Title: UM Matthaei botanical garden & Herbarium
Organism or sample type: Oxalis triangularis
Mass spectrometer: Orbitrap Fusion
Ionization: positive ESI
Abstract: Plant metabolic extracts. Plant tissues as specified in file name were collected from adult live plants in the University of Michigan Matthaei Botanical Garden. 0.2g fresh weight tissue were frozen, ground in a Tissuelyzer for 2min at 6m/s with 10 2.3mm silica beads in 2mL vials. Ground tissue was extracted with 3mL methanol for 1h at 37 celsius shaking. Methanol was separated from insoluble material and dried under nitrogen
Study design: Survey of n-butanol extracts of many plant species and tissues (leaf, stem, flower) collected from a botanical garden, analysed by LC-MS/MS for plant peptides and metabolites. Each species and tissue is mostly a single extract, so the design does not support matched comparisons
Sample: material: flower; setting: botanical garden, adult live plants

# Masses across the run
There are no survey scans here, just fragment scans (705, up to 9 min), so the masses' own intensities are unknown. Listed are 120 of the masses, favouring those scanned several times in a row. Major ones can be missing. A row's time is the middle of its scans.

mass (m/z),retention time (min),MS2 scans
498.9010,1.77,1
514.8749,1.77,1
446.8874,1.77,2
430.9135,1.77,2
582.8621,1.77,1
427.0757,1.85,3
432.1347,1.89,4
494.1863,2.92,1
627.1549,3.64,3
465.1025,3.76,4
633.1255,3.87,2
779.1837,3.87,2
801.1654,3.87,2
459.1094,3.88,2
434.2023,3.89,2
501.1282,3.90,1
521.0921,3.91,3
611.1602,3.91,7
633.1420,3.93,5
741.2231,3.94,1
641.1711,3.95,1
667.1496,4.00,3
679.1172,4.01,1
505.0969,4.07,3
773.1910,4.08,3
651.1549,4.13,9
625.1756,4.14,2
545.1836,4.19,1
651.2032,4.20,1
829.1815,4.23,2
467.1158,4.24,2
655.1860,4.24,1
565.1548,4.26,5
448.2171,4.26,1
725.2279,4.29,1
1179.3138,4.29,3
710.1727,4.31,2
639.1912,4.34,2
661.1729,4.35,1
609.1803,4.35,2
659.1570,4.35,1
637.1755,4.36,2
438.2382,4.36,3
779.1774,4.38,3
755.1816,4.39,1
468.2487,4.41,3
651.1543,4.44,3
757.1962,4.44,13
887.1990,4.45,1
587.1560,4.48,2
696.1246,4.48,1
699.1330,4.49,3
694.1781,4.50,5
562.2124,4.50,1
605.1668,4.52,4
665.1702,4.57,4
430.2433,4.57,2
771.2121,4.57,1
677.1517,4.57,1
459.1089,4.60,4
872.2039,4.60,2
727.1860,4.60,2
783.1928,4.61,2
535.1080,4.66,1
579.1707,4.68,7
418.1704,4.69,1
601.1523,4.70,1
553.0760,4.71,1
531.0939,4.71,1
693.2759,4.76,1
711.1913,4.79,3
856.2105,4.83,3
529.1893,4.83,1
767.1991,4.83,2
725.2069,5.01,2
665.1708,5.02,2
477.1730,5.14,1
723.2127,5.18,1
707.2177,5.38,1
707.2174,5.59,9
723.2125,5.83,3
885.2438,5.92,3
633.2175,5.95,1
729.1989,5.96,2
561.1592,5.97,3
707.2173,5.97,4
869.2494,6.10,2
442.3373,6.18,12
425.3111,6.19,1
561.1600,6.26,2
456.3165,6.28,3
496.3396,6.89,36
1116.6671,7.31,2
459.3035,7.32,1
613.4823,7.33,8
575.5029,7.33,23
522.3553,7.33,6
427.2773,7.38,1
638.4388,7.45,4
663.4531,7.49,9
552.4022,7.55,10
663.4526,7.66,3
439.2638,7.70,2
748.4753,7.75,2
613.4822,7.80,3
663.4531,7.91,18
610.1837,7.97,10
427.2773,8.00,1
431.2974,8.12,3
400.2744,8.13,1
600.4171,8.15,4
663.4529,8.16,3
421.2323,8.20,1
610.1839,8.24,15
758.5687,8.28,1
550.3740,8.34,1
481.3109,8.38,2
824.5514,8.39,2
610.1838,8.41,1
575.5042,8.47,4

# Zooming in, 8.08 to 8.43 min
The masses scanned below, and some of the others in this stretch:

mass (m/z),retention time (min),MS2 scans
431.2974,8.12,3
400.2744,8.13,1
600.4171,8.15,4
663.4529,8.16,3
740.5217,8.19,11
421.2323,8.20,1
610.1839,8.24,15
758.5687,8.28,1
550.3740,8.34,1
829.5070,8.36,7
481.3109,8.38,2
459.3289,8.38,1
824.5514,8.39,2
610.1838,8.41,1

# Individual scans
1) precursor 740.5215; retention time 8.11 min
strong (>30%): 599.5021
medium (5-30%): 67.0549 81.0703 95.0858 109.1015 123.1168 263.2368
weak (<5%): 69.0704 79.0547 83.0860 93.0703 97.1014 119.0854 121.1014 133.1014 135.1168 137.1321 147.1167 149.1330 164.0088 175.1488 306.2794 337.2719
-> Fragments are those of a phosphatidylethanolamine. Mass fits PE 36:4, C41H74NO8P, as [M+H]+. Only the total of carbons and double bonds is known.
Peaks: 599.5021 = C39H67O4+; 306.2794 = C20H36NO+; 263.2368 = C18H31O+; 123.1168 = C9H15+; 109.1015 = C8H13+; 95.0858 = C7H11+; 83.0860 = C6H11+; 81.0703 = C6H9+; 67.0549 = C5H7+

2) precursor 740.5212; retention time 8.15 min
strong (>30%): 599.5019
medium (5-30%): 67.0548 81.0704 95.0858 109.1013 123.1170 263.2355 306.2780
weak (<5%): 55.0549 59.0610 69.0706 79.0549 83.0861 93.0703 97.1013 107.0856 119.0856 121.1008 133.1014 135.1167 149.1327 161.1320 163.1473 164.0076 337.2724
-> [M+H]+ of PE 36:4, C41H74NO8P (rule-based lipid annotation). Sum composition; the individual chains are not resolved.
Peaks: 599.5019 = C39H67O4+; 337.2724 = C21H37O3+; 306.2780 = C20H36NO+; 123.1170 = C9H15+; 109.1013 = C8H13+; 95.0858 = C7H11+; 81.0704 = C6H9+; 67.0548 = C5H7+

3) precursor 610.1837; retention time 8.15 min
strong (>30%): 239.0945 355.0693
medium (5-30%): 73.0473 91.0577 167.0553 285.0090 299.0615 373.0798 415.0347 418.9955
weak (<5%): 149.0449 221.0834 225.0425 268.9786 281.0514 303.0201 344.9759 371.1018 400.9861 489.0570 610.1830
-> Likely siloxane background ion.

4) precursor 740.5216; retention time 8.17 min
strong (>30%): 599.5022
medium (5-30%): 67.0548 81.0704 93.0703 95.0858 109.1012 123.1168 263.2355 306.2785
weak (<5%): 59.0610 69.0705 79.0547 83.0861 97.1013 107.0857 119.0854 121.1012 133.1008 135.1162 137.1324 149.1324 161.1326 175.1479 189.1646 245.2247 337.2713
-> Level 3: PE 36:4 | C41H74NO8P | [M+H]+. Only the total of carbons and double bonds is known.
Peaks: 599.5022 = C39H67O4+; 306.2785 = C20H36NO+; 137.1324 = C10H17+; 123.1168 = C9H15+; 109.1012 = C8H13+; 95.0858 = C7H11+; 93.0703 = C7H9+; 81.0704 = C6H9+; 67.0548 = C5H7+

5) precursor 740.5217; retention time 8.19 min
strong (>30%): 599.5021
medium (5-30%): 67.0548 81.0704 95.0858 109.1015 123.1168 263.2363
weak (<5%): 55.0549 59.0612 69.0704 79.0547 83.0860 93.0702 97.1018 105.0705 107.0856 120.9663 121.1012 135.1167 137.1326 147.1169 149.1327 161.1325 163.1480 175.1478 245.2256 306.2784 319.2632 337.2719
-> [M+H]+ of PE 36:4, C41H74NO8P (rule-based lipid annotation).
Peaks: 599.5021 = C39H67O4+; 306.2784 = C20H36NO+; 263.2363 = C18H31O+; 123.1168 = C9H15+; 109.1015 = C8H13+; 95.0858 = C7H11+; 81.0704 = C6H9+; 67.0548 = C5H7+

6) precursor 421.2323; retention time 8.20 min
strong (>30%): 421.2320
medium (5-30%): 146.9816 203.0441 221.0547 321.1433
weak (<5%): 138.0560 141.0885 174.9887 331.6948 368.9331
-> Likely formula C18H39O7P ([M+Na]+, ion C18H39NaO7P+).
Possible structures for C18H39O7P [M+Na]+ (probability): Tri(butoxyethyl)phosphate, CCCCOCCOP(=O)(OCCOCCCC)OCCOCCCC, p=17%; something else, p=83%
Peaks: 421.2320 = C18H39NaO7P+ (precursor); 321.1433 = C12H27NaO6P+; 221.0547 = C6H15NaO5P+; 203.0441 = C6H13NaO4P+; 146.9816 = C2H5NaO4P+

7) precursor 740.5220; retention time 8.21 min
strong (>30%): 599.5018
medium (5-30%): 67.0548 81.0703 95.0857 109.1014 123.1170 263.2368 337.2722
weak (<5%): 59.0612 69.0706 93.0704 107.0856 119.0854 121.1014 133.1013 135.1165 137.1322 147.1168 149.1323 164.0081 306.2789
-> Level 3: PE 36:4 | C41H74NO8P | [M+H]+. Only the total of carbons and double bonds is known.
Peaks: 599.5018 = C39H67O4+; 263.2368 = C18H31O+; 123.1170 = C9H15+; 121.1014 = C9H13+; 109.1014 = C8H13+; 95.0857 = C7H11+; 93.0704 = C7H9+; 81.0703 = C6H9+; 67.0548 = C5H7+

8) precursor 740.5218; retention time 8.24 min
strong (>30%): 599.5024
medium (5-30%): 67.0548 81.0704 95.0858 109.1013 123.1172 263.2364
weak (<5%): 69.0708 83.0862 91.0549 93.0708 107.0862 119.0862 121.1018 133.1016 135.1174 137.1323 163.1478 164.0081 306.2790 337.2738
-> Level 3: PE 36:4 | C41H74NO8P | [M+H]+. Only the total of carbons and double bonds is known.
Peaks: 599.5024 = C39H67O4+; 337.2738 = C21H37O3+; 306.2790 = C20H36NO+; 263.2364 = C18H31O+; 133.1016 = C10H13+; 123.1172 = C9H15+; 121.1018 = C9H13+; 109.1013 = C8H13+; 95.0858 = C7H11+; 93.0708 = C7H9+; 81.0704 = C6H9+; 67.0548 = C5H7+

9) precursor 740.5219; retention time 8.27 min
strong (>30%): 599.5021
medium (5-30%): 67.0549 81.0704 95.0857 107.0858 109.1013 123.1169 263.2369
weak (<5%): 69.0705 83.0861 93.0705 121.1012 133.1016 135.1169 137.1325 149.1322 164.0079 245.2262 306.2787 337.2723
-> [M+H]+ of PE 36:4, C41H74NO8P (rule-based lipid annotation). Only the total of carbons and double bonds is known.
Peaks: 599.5021 = C39H67O4+; 263.2369 = C18H31O+; 123.1169 = C9H15+; 121.1012 = C9H13+; 109.1013 = C8H13+; 107.0858 = C8H11+; 95.0857 = C7H11+; 81.0704 = C6H9+; 67.0549 = C5H7+

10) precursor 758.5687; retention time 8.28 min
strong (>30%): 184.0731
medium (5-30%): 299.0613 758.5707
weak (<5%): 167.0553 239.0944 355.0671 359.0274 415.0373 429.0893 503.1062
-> Fragments are those of a phosphatidylcholine. Mass fits PC 34:2, C42H80NO8P, as [M+H]+.
Peaks: 758.5707 = C42H81NO8P+ (precursor); 184.0731 = C5H15NO4P+

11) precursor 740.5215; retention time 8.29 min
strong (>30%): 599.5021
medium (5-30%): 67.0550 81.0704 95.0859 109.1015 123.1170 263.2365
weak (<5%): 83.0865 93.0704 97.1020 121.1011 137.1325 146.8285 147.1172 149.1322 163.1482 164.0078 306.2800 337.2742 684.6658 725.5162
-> [M+H]+ of PE 36:4, C41H74NO8P (rule-based lipid annotation).
Peaks: 599.5021 = C39H67O4+; 337.2742 = C21H37O3+; 263.2365 = C18H31O+; 123.1170 = C9H15+; 109.1015 = C8H13+; 95.0859 = C7H11+; 93.0704 = C7H9+; 81.0704 = C6H9+; 67.0550 = C5H7+

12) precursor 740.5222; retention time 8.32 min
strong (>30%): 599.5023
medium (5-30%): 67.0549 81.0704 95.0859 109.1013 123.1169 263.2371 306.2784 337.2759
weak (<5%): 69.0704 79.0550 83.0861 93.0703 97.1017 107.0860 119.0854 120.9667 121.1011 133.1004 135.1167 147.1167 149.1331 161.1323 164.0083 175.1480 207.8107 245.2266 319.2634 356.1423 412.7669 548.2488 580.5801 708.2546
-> Fragments are those of a phosphatidylethanolamine. Mass fits PE 36:4, C41H74NO8P, as [M+H]+. Sum composition; the individual chains are not resolved.
Peaks: 599.5023 = C39H67O4+; 306.2784 = C20H36NO+; 263.2371 = C18H31O+; 123.1169 = C9H15+; 109.1013 = C8H13+; 95.0859 = C7H11+; 81.0704 = C6H9+; 67.0549 = C5H7+

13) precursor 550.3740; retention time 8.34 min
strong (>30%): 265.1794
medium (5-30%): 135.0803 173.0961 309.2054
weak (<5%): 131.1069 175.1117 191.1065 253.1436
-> Tentatively CCCCOCCOCC(O)COc1ccc(C(C)(C)c2ccc(OCC(O)COCCCC)cc2)cc1 (C31H48O7, [M+NH4]+).
Possible structures for C31H48O7 [M+NH4]+ (probability): CCCCOCCOCC(O)COc1ccc(C(C)(C)c2ccc(OCC(O)COCCCC)cc2)cc1, p=65%; CC(C)COCCOCC(O)COc1ccc(C(C)(C)c2ccc(OCC(O)COCC(C)C)cc2)cc1 (in silico), p=3%; something else, p=32%
Peaks: 309.2054 = C18H29O4+; 265.1794 = C16H25O3+; 173.0961 = C12H13O+; 135.0803 = C9H11O+

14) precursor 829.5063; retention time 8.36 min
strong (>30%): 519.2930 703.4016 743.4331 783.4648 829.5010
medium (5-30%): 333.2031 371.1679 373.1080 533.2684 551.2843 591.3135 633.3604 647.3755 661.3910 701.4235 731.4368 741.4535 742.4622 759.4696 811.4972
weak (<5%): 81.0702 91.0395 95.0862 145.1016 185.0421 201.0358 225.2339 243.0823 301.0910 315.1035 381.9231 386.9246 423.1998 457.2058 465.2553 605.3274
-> Tentative composition C42H73N2O14+. Another ion of the same compound would help confirm this.
Peaks: 829.5010 = C42H73N2O14+ (precursor); 811.4972 = C42H71N2O13+ loss of H2O; 783.4648 = C40H67N2O13+ loss of C2H6O; 743.4331 = C37H63N2O13+ loss of C5H10O; 742.4622 = C38H66N2O12+•; 741.4535 = C38H65N2O12+ loss of C4H8O2; 703.4016 = C34H59N2O13+; 661.3910 = C32H57N2O12+; 647.3755 = C31H55N2O12+; 633.3604 = C30H53N2O12+; 605.3274 = C28H49N2O12+; 591.3135 = C27H47N2O12+; 519.2930 = C24H43N2O10+; 371.1679 = C13H27N2O10+; 333.2031 = C15H29N2O6+; 301.0910 = C13H17O8+; 243.0823 = C6H15N2O8+; 201.0358 = C3H9N2O8+

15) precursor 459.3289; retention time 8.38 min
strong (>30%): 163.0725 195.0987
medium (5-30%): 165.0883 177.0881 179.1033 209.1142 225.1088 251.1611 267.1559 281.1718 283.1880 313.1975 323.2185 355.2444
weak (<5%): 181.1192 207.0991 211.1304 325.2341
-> Formula: undetermined. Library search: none.

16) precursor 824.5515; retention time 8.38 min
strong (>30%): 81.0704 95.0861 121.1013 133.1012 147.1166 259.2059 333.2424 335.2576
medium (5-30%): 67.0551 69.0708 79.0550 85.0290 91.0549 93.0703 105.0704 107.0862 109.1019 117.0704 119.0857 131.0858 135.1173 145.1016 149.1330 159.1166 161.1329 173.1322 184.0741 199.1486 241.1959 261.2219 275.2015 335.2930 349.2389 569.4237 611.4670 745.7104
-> By mass alone: 173.1322 C13H17+, 161.1329 C12H17+, 159.1166 C12H15+, 149.1330 C11H17+, 147.1166 C11H15+, 145.1016 C11H13+, 135.1173 C10H15+, 133.1012 C10H13+, 131.0858 C10H11+, 121.1013 C9H13+, 119.0857 C9H11+, 117.0704 C9H9+, 109.1019 C8H13+, 107.0862 C8H11+, 105.0704 C8H9+, 95.0861 C7H11+, 93.0703 C7H9+, 91.0549 C7H7+, 85.0290 C4H5O2+, 81.0704 C6H9+, 79.0550 C6H7+, 67.0551 C5H7+. Formula: undetermined. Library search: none.

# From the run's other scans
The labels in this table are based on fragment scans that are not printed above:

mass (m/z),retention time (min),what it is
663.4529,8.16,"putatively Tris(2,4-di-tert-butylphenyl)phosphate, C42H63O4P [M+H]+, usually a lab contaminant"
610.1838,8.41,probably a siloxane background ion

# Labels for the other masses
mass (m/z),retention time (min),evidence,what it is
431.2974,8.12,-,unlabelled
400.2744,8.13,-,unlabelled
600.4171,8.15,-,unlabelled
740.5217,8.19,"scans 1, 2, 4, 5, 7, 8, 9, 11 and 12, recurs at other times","PE 36:4, C41H74NO8P [M+H]+ (perhaps background, or a peak's tail)"
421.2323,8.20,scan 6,probably C18H39O7P [M+Na]+
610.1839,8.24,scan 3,probably a siloxane background ion
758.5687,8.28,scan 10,"PC 34:2, C42H80NO8P [M+H]+"
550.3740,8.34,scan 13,"tentatively CCCCOCCOCC(O)COc1ccc(C(C)(C)c2ccc(OCC(O)COCCCC)cc2)cc1, C31H48O7 [M+NH4]+, usually a lab contaminant"
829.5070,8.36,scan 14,tentatively C42H73N2O14+
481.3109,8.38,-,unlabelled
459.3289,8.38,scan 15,unlabelled
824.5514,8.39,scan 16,unlabelled